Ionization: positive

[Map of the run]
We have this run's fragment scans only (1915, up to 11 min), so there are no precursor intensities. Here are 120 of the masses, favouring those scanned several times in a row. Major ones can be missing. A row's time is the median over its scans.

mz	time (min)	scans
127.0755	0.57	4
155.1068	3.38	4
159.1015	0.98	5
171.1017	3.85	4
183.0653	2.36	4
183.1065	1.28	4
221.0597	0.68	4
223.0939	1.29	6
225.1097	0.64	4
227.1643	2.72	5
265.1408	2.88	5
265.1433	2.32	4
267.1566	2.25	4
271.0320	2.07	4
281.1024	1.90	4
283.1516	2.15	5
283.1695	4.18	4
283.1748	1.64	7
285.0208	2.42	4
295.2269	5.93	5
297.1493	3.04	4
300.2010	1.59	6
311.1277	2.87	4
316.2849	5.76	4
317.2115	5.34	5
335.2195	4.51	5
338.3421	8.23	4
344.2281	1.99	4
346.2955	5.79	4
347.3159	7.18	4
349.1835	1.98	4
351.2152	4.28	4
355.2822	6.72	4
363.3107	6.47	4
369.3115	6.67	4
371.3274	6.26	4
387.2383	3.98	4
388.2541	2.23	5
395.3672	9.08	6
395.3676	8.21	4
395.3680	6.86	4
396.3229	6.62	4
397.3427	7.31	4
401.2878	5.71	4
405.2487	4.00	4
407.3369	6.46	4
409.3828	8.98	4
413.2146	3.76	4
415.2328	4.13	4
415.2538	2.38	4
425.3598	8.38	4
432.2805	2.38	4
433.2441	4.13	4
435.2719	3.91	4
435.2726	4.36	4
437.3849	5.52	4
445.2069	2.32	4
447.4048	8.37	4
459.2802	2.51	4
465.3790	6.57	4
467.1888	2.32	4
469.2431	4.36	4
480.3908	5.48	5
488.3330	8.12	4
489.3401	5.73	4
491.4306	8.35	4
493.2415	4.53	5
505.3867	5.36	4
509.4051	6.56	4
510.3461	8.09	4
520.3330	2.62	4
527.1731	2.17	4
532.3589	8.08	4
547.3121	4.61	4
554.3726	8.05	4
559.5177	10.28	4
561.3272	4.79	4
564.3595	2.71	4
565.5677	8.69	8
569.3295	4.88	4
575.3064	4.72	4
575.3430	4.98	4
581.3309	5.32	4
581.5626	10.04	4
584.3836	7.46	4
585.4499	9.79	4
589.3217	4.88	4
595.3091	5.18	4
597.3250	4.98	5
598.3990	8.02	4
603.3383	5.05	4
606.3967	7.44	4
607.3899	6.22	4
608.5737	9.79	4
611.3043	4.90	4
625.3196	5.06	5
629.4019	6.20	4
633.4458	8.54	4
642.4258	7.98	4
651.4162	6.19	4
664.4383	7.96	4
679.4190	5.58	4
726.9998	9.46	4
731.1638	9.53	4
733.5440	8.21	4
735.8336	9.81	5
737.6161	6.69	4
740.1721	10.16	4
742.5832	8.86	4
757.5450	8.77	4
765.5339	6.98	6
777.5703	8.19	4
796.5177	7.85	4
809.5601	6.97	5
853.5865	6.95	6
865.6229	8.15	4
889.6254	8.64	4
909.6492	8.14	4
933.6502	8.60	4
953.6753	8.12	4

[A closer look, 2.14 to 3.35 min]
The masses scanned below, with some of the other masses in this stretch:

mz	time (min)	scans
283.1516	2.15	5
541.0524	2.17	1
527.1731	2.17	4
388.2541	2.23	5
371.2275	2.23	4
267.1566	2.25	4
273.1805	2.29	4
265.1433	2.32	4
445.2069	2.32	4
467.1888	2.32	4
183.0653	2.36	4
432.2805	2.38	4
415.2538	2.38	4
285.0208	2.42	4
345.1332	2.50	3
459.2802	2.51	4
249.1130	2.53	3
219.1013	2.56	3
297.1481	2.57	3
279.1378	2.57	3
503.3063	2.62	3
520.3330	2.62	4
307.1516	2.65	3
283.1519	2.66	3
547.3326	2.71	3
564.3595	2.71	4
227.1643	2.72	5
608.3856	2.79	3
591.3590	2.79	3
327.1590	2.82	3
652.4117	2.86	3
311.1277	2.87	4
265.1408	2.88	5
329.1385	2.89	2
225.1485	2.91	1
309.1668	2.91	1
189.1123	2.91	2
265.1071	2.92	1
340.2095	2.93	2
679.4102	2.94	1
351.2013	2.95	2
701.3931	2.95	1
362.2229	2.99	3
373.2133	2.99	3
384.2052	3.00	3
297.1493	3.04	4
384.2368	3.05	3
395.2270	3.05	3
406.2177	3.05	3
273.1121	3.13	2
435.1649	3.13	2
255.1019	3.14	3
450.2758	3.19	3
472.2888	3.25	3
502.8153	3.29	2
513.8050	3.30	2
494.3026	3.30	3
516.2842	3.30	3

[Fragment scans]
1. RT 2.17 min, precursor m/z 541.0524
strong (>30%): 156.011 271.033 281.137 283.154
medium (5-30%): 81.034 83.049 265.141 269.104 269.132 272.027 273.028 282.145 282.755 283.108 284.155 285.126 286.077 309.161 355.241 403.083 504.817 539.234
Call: Possibly a dimer of the ion at 271.033. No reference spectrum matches. No confident formula. By mass alone: 83.049 C5H7O+, 81.034 C5H5O+.

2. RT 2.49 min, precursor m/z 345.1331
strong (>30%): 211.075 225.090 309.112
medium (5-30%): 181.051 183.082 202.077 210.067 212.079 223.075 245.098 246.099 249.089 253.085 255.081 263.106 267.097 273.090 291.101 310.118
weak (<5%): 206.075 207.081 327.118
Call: Ion C19H21O6+, likely [M+H]+ of C19H20O6; structure open. (p = 0.95).
Chance of each structure for C19H20O6 [M+H]+:
- carpinontriol B, O=C1CCc2ccc(O)c(c2)-c2cc(ccc2O)CC(O)C(O)C1O: 0.13
- Carpinontriol A, O=C1CC(O)C(O)Cc2ccc(O)c(c2)-c2cc(ccc2O)CC1O: 0.11
- O=C1CC(O)Cc2ccc(O)c(c2)-c2cc(ccc2O)CC(O)C1O: 0.04
- none of these: 0.72
Fragment ions:
- 207.081: C15H11O+ (loss of C4H10O5)
- 211.075: C14H11O2+ (loss of C5H10O4)
- 223.075: C15H11O2+ (loss of C4H10O4)
- 225.090: C15H13O2+ (loss of C4H8O4)
- 253.085: C16H13O3+ (loss of C3H8O3)
- 263.106: C18H15O2+
- 273.090: C19H13O2+
- 291.101: C19H15O3+ (loss of 3 H2O)
- 309.112: C19H17O4+ (loss of 2 H2O)

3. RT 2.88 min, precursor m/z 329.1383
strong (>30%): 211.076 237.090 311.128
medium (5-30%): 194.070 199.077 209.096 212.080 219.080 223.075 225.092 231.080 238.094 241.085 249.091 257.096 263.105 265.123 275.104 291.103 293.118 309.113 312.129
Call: Ion C19H21O5+, likely [M+H]+ of C19H20O5; structure open. (p = 0.95).
Fragment ions:
- 209.096: C15H13O+ (loss of C4H8O4)
- 211.076: C14H11O2+ (loss of C5H10O3)
- 219.080: C16H11O+
- 223.075: C15H11O2+ (loss of C4H10O3)
- 231.080: C17H11O+
- 237.090: C16H13O2+ (loss of C3H8O3)
- 241.085: C15H13O3+ (loss of C4H8O2)
- 249.091: C17H13O2+
- 257.096: C19H13O+
- 293.118: C19H17O3+ (loss of 2 H2O)
- 311.128: C19H19O4+ (loss of H2O)

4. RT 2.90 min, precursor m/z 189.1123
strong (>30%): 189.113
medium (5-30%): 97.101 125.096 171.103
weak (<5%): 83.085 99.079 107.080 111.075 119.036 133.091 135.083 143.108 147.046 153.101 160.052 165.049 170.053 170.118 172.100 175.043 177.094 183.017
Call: [M+H]+ of C9H16O4; best candidate, uncertain: Azelaic acid, O=C(O)CCCCCCCC(=O)O. A better scan would help confirm this. (p = 0.50).
Chance of each structure for C9H16O4 [M+H]+:
- Azelaic acid, O=C(O)CCCCCCCC(=O)O: 0.50
- none of these: 0.50
Fragment ions:
- 83.085: C6H11+ (loss of C3H6O4)
- 97.101: C7H13+ (loss of C2H4O4)
- 125.096: C8H13O+ (loss of CH2O2 + H2O)
- 189.113: precursor

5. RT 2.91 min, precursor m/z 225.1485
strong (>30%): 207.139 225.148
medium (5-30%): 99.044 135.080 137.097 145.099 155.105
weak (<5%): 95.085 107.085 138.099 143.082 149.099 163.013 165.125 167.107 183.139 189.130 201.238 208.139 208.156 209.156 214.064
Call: Ion C13H21O3+, likely [M+H]+ of C13H20O3; structure open. (p = 0.79).
Chance of each structure for C13H20O3 [M+H]+:
- Annuionone A, CC(=O)CCC1C2(C)COC1(C)CC(=O)C2: 0.19
- CC1C=CC2(O)C(C)(C)CC(=O)CC2(C)O1: 0.06
- CC(=O)C1C(C)C2(CCC1(C)C)OC=CO2: 0.05
- none of these: 0.70
Fragment ions:
- 95.085: C7H11+ (loss of C6H10O3)
- 99.044: C5H7O2+ (loss of C8H14O)
- 135.080: C9H11O+ (loss of C4H10O2)
- 137.097: C9H13O+ (loss of C4H8O2)
- 167.107: C10H15O2+ (loss of C3H6O)
- 207.139: C13H19O2+ (loss of H2O)
- 225.148: precursor

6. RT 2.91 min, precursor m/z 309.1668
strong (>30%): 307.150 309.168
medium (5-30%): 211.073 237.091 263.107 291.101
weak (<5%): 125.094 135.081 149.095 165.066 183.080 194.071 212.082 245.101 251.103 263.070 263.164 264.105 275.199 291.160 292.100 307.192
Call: Tentative composition C15H26NaO5+. A better scan would help confirm this.

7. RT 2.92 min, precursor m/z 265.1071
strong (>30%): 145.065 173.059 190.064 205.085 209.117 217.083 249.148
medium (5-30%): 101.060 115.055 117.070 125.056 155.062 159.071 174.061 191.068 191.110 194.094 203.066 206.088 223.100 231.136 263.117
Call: Ion formula C14H17O5+; adduct and structure open.

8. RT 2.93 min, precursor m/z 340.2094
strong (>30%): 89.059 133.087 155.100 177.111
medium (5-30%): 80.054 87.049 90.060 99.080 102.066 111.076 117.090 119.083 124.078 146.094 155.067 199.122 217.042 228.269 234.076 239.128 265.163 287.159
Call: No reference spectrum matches. No confident formula. By mass alone: 102.066 C3H8N3O+, 89.059 C4H9O2+. Often a marker: 89.059 (polyethylene glycol unit); isomers are possible.

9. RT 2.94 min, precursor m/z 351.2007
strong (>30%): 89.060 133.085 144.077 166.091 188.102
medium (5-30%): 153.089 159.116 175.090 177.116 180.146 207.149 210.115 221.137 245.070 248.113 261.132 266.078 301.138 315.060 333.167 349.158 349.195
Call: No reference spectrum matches. No confident formula. By mass alone: 144.077 C5H10N3O2+, 89.060 C4H9O2+. Often a marker: 89.060 (polyethylene glycol unit); isomers are possible.

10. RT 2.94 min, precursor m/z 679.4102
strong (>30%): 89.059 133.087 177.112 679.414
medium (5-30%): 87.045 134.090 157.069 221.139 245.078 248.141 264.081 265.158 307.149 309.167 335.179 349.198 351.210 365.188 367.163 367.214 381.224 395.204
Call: Tentative composition C30H63O16+.

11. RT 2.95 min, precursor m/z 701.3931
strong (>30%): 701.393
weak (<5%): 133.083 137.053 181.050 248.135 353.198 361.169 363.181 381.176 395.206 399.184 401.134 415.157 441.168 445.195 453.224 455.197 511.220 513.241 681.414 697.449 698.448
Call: Tentative composition C30H62NaO16+. This ion alone may not settle the call.

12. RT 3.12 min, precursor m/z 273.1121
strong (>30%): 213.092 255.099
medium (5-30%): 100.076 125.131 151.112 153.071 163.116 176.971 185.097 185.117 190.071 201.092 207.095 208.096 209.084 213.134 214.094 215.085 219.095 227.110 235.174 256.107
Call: Ion formula C16H17O4+; adduct and structure open.

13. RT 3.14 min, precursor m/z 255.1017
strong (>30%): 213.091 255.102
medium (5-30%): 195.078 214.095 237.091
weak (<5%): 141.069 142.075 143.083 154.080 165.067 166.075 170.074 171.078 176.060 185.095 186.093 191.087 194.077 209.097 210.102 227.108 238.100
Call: Ion formula C16H15O3+; adduct and structure open. This ion alone may not settle the call. (p = 0.91).
Fragment ions:
- 185.095: C13H13O+ (loss of C3H2O2)
- 213.091: C14H13O2+ (loss of C2H2O)
- 237.091: C16H13O2+ (loss of H2O)
- 255.102: precursor

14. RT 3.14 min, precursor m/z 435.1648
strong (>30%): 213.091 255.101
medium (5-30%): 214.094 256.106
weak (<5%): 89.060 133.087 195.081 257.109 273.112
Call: Ion C22H27O9+, likely [M+H]+ of C22H26O9; structure open. (p = 0.91).
Fragment ions:
- 195.081: C14H11O+
- 213.091: C14H13O2+
- 255.101: C16H15O3+ (loss of C6H12O6)
- 273.112: C16H17O4+ (loss of C6H10O5)

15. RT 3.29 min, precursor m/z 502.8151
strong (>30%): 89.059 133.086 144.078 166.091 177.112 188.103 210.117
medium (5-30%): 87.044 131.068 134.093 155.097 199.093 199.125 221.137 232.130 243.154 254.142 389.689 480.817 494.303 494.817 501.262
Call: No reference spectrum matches. No confident formula. By mass alone: 133.086 C6H13O3+, 87.044 C4H7O2+. Often a marker: 133.086 (polyethylene glycol unit); isomers are possible.

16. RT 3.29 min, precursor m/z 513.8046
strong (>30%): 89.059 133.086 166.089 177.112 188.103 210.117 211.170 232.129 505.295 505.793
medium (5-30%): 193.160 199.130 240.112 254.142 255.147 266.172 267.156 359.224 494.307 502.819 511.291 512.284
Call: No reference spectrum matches. No confident formula. By mass alone: 133.086 C6H13O3+, 89.059 C4H9O2+. Often a marker: 133.086 (polyethylene glycol unit), 89.059 (polyethylene glycol unit); isomers are possible.

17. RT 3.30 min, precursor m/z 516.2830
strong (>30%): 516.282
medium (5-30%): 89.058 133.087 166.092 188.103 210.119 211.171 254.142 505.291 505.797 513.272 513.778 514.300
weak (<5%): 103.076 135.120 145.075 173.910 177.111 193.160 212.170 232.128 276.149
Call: Tentative composition C22H46NO10S+. A better scan would help confirm this.

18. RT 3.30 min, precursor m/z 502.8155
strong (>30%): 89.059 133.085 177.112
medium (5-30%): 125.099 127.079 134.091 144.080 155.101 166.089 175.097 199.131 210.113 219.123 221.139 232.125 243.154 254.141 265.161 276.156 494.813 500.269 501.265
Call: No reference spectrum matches. No confident formula. By mass alone: 144.080 C10H10N+, 133.085 C6H13O3+, 89.059 C4H9O2+. Often a marker: 133.085 (polyethylene glycol unit), 89.059 (polyethylene glycol unit); isomers are possible.

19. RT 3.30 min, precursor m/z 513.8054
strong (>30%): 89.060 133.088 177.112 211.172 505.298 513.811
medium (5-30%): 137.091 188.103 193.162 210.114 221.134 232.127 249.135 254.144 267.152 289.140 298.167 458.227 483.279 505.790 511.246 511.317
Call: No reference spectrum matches. No confident formula. By mass alone: 89.060 C4H9O2+. Often a marker: 89.060 (polyethylene glycol unit); isomers are possible.

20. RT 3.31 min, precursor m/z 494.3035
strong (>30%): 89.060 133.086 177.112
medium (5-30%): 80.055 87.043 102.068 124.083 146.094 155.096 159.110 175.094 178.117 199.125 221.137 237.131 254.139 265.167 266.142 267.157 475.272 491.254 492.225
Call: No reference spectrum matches. No confident formula. By mass alone: 133.086 C6H13O3+, 89.060 C4H9O2+. Often a marker: 133.086 (polyethylene glycol unit), 89.060 (polyethylene glycol unit); isomers are possible.

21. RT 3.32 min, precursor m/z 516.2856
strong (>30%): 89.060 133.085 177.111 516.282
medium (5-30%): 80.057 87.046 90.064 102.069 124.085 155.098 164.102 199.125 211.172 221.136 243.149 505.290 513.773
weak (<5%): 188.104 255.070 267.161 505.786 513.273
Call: Tentative composition C22H46NO10S+. A better scan would help confirm this. (p = 0.73).
Chance of each structure for C22H42O10S [M+NH4]+:
- CCCCCCCCCCCCOCCOCCOCCOC(=O)CC(C(=O)O)S(=O)(=O)O: 0.24
- none of these: 0.76
Fragment ions:
- 89.060: C4H9O2+
- 133.085: C6H13O3+
- 177.111: C8H17O4+
- 221.136: C14H21S+
- 255.070: C8H15O9+

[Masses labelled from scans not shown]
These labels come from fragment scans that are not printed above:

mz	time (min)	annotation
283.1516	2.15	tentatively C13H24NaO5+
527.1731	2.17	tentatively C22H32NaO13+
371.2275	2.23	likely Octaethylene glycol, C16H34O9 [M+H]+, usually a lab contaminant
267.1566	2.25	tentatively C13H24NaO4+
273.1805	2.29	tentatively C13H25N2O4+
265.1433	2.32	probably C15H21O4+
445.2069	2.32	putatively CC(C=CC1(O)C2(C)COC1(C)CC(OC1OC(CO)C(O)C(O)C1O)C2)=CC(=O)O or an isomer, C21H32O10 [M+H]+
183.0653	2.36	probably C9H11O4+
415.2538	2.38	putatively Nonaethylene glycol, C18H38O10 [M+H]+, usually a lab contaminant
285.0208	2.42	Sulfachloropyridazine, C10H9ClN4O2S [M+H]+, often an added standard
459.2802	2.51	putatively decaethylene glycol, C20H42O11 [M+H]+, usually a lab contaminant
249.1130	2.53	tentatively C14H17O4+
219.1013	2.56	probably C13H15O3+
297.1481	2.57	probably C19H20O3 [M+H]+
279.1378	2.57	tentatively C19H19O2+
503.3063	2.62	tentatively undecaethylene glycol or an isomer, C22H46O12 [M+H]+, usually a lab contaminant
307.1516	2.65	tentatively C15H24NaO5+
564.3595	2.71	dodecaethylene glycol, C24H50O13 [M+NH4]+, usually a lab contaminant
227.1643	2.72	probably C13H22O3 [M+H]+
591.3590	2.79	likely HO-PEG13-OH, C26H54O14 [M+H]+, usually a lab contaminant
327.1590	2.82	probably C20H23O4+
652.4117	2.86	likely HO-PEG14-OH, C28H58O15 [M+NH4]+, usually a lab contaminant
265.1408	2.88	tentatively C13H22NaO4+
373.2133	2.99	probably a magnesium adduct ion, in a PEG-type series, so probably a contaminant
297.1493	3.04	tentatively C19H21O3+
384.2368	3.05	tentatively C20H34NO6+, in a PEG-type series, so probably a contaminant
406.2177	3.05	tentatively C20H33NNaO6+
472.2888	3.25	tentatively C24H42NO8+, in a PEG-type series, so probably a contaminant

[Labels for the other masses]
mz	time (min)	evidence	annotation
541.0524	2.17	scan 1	unlabelled
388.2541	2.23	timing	probably [M+NH4]+ of the molecule that gives 371.2275 (likely Octaethylene glycol), usually a lab contaminant
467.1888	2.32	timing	probably [M+Na]+ of the molecule that gives 445.2069 (C21H32O10)
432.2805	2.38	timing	probably [M+NH4]+ of the molecule that gives 415.2538 (putatively Nonaethylene glycol), usually a lab contaminant
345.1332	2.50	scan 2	probably C19H20O6 [M+H]+
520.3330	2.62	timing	probably [M+NH4]+ of the molecule that gives 503.3063 (tentatively undecaethylene glycol or an isomer), usually a lab contaminant
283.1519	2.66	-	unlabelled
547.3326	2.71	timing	probably [M+H]+ of the molecule that gives 564.3595 (dodecaethylene glycol), usually a lab contaminant
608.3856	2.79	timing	probably [M+NH4]+ of the molecule that gives 591.3590 (likely HO-PEG13-OH), usually a lab contaminant
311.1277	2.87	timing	probably [M+H-H2O]+ of the molecule that gives 329.1385 (C19H20O5)
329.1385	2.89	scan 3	probably C19H20O5 [M+H]+
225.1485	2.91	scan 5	probably C13H20O3 [M+H]+
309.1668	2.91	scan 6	tentatively C15H26NaO5+
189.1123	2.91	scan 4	tentatively Azelaic acid, C9H16O4 [M+H]+
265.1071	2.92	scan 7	probably C14H17O5+
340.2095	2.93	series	probably an ethoxylated polymer, in a series with steps of C2H4O
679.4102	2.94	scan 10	tentatively C30H63O16+, in a PEG-type series, so probably a contaminant
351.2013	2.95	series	probably an ethoxylated polymer, in a series with steps of C2H4O
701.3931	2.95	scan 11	tentatively C30H62NaO16+
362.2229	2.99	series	probably an ethoxylated polymer, in a series with steps of C2H4O
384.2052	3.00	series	probably an ethoxylated polymer, in a series with steps of C2H4O
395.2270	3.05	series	probably an ethoxylated polymer, in a series with steps of C2H4O
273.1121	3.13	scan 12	probably C16H17O4+
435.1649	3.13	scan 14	probably C22H26O9 [M+H]+
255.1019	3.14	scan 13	probably C16H15O3+
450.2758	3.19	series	probably an ethoxylated polymer, in a series with steps of C2H4O
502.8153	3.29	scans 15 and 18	unlabelled
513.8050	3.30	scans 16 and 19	unlabelled
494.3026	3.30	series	probably an ethoxylated polymer, in a series with steps of C2H4O
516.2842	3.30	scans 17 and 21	tentatively C22H46NO10S+, in a PEG-type series, so probably a contaminant

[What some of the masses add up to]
- At 2.23 min, 2 masses probably come from one molecule, likely Octaethylene glycol (C16H34O9), usually a lab contaminant: 371.2275 [M+H]+ and 388.2541 [M+NH4]+.
- At 2.32 min, 2 masses probably come from one molecule, putatively CC(C=CC1(O)C2(C)COC1(C)CC(OC1OC(CO)C(O)C(O)C1O)C2)=CC(=O)O or an isomer (C21H32O10): 445.2069 [M+H]+ and 467.1888 [M+Na]+.
- At 2.38 min, 2 masses probably come from one molecule, putatively Nonaethylene glycol (C18H38O10), usually a lab contaminant: 415.2538 [M+H]+ and 432.2805 [M+NH4]+.
- At 2.62 min, 2 masses probably come from one molecule, tentatively undecaethylene glycol or an isomer (C22H46O12), usually a lab contaminant: 503.3063 [M+H]+ and 520.3330 [M+NH4]+.
- At 2.71 min, 2 masses probably come from one molecule, dodecaethylene glycol (C24H50O13), usually a lab contaminant: 564.3595 [M+NH4]+ and 547.3326 [M+H]+.
- At 2.79 min, 2 masses probably come from one molecule, likely HO-PEG13-OH (C26H54O14), usually a lab contaminant: 591.3590 [M+H]+ and 608.3856 [M+NH4]+.
- At 2.89 min, 2 masses probably come from one molecule, C19H20O5: 329.1385 [M+H]+ and 311.1277 [M+H-H2O]+.